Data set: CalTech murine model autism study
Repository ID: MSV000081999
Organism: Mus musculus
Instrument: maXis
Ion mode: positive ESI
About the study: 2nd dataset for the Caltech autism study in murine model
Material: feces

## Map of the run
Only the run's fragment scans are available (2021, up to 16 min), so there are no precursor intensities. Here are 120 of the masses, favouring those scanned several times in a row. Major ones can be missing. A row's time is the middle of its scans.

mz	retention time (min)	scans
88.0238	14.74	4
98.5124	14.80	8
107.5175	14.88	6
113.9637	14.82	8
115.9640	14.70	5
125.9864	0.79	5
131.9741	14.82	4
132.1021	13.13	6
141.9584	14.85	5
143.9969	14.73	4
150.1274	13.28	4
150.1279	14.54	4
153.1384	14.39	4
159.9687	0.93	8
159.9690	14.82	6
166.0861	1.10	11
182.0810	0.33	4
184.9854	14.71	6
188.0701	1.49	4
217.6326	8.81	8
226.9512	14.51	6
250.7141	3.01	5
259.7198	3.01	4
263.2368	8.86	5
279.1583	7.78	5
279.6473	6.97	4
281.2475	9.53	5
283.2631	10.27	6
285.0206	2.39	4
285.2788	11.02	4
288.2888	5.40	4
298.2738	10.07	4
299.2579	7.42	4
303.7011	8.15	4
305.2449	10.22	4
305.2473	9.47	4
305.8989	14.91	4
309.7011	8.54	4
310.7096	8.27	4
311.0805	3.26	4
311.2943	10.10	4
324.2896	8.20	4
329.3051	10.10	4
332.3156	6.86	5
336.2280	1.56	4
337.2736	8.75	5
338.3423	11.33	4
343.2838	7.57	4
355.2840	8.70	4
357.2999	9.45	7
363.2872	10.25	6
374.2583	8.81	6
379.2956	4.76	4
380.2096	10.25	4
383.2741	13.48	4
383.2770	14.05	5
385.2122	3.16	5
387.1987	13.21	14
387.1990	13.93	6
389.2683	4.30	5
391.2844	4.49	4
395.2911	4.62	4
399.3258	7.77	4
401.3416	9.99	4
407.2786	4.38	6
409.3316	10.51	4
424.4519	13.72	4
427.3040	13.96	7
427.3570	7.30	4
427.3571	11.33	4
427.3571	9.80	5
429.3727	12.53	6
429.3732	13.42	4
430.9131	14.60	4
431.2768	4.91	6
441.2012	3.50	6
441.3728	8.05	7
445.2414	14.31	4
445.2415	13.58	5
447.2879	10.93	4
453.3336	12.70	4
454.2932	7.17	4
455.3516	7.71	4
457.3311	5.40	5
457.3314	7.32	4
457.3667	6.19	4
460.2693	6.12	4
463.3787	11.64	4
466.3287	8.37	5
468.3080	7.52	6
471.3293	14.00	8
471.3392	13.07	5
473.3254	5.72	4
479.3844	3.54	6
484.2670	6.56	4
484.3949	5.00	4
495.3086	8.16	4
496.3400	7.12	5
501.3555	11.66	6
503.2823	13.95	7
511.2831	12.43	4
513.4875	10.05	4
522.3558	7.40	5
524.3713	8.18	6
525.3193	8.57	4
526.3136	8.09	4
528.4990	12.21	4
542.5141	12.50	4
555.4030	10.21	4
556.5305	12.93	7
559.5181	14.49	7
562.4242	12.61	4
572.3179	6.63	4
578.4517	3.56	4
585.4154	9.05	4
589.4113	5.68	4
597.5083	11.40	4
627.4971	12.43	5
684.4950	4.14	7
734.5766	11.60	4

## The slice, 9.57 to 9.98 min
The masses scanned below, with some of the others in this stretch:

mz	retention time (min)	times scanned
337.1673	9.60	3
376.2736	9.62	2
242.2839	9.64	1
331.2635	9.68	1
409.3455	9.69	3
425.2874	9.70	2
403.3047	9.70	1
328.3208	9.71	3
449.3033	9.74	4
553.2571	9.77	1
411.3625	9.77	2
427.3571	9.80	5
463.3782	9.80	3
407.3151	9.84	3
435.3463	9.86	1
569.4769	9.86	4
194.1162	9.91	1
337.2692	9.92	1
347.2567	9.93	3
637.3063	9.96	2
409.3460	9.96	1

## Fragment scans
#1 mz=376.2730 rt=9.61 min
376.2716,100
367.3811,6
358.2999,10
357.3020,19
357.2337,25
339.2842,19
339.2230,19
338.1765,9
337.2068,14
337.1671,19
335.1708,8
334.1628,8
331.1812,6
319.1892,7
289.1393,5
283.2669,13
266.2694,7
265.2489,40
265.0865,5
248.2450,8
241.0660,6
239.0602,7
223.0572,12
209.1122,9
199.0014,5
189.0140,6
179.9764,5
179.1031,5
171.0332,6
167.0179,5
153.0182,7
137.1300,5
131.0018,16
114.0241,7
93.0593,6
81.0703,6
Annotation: Small ions: 81.0703 C6H9+.

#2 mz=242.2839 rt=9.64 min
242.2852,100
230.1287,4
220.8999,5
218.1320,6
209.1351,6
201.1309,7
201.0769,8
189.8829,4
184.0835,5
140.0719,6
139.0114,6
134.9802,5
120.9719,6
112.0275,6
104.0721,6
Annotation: Best ion formula, uncertain: C16H36N+.

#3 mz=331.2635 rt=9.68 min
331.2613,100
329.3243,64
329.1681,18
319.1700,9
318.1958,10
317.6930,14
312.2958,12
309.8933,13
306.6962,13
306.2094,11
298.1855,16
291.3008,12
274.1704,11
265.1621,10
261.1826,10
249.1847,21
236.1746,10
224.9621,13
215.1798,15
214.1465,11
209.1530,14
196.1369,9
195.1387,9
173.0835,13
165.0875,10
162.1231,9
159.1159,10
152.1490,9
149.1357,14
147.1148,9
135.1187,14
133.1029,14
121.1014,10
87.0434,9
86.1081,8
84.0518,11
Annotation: Best ion formula, uncertain: C22H35O2+. Much of the strong signal is not assigned to this ion.

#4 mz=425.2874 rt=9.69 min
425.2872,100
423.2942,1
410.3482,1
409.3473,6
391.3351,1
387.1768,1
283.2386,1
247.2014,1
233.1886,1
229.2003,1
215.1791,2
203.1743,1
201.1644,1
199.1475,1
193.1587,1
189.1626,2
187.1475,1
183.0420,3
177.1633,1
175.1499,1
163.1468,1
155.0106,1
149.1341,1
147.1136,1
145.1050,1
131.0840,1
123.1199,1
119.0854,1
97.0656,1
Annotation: Small ions: 119.0854 C9H11+, 97.0656 C6H9O+.

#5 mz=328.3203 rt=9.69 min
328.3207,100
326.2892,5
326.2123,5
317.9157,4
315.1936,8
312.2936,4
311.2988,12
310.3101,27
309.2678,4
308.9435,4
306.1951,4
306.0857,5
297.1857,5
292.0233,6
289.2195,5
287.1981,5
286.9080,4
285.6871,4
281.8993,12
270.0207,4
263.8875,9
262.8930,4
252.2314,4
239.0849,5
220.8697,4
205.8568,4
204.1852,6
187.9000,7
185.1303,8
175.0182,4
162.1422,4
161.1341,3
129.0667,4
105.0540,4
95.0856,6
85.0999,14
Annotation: Neutral losses: H2O to 310.3101. Fragments: 310.3101 C20H40NO+, 95.0856 C7H11+, 85.0999 C6H13+. Composition C20H42NO2+; not identified further.

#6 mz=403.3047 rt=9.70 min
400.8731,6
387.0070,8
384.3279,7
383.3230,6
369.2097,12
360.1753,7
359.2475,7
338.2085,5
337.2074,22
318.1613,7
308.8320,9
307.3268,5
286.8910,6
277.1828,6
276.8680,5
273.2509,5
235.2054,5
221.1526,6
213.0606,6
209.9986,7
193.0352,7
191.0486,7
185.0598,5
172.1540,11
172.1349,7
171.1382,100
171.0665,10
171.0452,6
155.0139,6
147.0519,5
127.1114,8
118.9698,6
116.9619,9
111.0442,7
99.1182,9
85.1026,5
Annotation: Peaks explained: 171.1382 C10H19O2+, 127.1114 C8H15O+. Tentatively Triethylene glycol bis(2-ethylhexanoate), CCCCC(CC)C(=O)OCCOCCOCCOC(=O)C(CC)CCCC or a related isomer (C22H42O6, [M+H]+).
Chance of each structure for C22H42O6 [M+H]+:
- Triethylene glycol bis(2-ethylhexanoate), CCCCC(CC)C(=O)OCCOCCOCCOC(=O)C(CC)CCCC: 14%
- 2-[2-(2-octanoyloxyethoxy)ethoxy]ethyl octanoate, CCCCCCCC(=O)OCCOCCOCCOC(=O)CCCCCCC: 3%
- other: 83%

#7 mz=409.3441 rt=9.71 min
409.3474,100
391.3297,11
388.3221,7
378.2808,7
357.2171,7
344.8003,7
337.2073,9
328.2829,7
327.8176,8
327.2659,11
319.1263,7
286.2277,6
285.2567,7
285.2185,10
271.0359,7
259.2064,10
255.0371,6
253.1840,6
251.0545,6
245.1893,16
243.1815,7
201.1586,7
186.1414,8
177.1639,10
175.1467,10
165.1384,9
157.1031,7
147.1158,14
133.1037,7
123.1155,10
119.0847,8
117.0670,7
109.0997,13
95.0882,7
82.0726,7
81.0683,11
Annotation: Best ion formula, uncertain: C29H45O+. A better scan would help confirm this.

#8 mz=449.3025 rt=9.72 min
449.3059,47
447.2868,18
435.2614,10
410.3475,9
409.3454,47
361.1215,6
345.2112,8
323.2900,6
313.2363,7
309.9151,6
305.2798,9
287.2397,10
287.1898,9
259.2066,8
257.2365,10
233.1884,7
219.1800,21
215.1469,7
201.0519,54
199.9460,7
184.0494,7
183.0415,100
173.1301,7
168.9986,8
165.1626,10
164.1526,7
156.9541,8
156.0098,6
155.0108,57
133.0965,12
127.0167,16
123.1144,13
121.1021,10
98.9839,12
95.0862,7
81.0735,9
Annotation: Peaks explained: 183.0415 C5H12O5P+, 155.0108 C3H8O5P+. Best ion formula, uncertain: C23H46O6P+.
Chance of each structure for C23H45O6P [M+H]+:
- CCCCCCCCC=CCCCCCCCC1OCC(COP(=O)(OC)OC)O1: 31%
- other: 69%

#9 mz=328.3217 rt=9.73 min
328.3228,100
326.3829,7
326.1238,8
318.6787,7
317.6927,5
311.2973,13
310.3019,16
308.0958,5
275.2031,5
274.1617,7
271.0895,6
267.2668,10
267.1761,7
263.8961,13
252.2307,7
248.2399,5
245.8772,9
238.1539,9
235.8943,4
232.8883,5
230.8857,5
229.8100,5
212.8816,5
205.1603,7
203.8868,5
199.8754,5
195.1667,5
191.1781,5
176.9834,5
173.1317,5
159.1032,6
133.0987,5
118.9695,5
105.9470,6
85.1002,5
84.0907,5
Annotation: Best ion formula, uncertain: C20H42NO2+.

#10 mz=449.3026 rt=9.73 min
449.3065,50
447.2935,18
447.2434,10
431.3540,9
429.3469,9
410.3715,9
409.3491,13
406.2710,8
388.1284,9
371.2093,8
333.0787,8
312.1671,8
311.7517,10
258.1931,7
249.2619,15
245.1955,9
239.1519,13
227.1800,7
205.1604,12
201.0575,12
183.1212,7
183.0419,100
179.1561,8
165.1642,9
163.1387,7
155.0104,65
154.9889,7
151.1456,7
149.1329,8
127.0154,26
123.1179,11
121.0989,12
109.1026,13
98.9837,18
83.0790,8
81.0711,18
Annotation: Small ions: 165.1642 C12H21+, 149.1329 C11H17+, 123.1179 C9H15+.

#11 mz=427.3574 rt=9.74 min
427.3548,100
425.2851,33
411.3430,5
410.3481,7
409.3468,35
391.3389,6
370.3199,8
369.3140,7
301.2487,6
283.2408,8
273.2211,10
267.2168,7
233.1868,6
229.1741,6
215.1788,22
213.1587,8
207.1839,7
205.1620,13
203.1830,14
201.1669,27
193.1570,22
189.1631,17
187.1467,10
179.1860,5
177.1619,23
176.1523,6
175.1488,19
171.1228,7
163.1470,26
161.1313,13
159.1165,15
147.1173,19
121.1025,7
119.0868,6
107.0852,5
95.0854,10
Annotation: Neutral losses: H2O to 409.3468. Likely formula C29H46O2 ([M+H]+, ion C29H47O2+).

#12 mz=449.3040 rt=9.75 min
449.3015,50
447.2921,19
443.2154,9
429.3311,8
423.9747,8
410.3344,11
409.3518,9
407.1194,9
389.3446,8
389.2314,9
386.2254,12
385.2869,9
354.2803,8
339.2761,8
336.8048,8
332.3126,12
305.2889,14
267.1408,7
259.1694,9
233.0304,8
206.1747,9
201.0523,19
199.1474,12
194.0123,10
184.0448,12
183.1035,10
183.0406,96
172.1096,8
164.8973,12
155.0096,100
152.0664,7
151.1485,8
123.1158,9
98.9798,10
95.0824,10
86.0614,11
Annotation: Small ions: 151.1485 C11H19+.

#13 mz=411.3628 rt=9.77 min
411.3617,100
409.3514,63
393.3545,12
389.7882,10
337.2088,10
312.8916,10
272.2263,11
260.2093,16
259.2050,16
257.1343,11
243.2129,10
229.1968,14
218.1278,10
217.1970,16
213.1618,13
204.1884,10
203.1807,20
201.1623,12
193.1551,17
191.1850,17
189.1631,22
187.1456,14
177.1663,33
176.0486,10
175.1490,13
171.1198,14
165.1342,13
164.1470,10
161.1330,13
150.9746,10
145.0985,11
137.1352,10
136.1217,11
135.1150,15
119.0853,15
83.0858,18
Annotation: Composition C29H47O+; not identified further. A better scan would help confirm this.

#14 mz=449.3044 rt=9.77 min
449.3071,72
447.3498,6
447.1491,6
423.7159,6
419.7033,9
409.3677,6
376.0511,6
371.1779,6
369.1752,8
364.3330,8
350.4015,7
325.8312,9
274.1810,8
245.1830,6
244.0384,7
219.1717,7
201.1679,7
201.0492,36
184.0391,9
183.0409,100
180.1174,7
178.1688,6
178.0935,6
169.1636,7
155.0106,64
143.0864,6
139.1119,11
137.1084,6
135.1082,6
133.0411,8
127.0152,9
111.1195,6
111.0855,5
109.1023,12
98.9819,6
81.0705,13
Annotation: Small ions: 143.0864 C11H11+, 81.0705 C6H9+.

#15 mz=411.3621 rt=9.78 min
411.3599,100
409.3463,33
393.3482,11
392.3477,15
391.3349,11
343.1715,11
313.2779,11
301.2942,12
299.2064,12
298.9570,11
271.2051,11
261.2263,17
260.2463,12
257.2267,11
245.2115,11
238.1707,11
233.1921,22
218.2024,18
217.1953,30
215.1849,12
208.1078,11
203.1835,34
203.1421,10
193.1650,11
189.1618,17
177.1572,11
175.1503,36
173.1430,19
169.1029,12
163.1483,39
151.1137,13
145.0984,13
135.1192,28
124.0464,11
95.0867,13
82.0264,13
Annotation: Best ion formula, uncertain: C29H47O+.

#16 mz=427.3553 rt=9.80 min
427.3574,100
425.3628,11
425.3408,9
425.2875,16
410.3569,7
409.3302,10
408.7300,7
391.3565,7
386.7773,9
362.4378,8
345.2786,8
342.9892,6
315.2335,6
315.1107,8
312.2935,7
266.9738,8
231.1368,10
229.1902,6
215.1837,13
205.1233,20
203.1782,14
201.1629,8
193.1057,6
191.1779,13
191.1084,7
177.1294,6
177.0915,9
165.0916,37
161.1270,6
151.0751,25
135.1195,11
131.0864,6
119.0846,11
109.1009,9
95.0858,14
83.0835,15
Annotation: Composition C29H47O2+; not identified further. A better scan would help confirm this.

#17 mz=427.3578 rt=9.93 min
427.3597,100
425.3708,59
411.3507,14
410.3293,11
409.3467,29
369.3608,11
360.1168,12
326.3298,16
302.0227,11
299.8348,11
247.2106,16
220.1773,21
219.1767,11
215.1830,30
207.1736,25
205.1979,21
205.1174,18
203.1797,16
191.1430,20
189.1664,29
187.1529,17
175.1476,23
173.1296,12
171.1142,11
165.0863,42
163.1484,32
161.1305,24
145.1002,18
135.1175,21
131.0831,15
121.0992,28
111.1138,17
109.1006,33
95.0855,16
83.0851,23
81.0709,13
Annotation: Neutral losses: H2O to 409.3467. Fragment formulas: 163.1484 C12H19+, 109.1006 C8H13+. Composition C29H47O2+; not identified further. Much of the strong signal is not assigned to this ion.

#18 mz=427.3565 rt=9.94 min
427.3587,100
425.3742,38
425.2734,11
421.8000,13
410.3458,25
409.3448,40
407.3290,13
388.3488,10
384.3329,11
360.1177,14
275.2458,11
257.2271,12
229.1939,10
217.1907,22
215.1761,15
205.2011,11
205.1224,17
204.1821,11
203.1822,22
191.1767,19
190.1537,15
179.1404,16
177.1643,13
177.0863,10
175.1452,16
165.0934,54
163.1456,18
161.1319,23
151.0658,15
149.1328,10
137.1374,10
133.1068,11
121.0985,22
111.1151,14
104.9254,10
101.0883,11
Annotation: Neutral losses: H2O to 409.3448. Assigned ions: 409.3448 C29H45O+, 257.2271 C19H29+, 205.1224 C13H17O2+, 177.1643 C13H21+, 161.1319 C12H17+, 149.1328 C11H17+. Best ion formula, uncertain: C29H47O2+. Much of the strong signal is not assigned to this ion.

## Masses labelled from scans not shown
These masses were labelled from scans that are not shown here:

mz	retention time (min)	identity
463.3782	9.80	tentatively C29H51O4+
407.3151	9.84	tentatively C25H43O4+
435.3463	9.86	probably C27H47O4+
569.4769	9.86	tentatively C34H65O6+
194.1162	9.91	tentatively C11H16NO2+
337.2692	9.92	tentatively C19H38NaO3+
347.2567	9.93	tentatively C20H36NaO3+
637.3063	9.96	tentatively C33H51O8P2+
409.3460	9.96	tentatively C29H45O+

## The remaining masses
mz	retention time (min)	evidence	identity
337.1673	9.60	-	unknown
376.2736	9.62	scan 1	unknown
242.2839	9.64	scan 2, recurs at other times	tentatively C16H36N+ (perhaps background, or a peak's tail)
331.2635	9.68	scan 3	tentatively C22H35O2+ (the spectrum may be mixed)
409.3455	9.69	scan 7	tentatively C29H45O+
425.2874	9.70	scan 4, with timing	probably [M+Na]+ of the molecule that gives 403.3047 (tentatively Triethylene glycol bis(2-ethylhexanoate) or an isomer), usually a lab contaminant
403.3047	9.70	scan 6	tentatively Triethylene glycol bis(2-ethylhexanoate) or an isomer, C22H42O6 [M+H]+, usually a lab contaminant
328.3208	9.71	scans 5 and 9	probably C20H42NO2+
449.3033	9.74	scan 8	tentatively C23H46O6P+
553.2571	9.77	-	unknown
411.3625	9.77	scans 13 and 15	probably C29H47O+
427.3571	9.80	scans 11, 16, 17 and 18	probably C29H46O2 [M+H]+

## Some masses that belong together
- At 9.70 min, 2 masses probably come from one molecule, tentatively Triethylene glycol bis(2-ethylhexanoate) or an isomer (C22H42O6), usually a lab contaminant: 403.3047 [M+H]+ and 425.2874 [M+Na]+.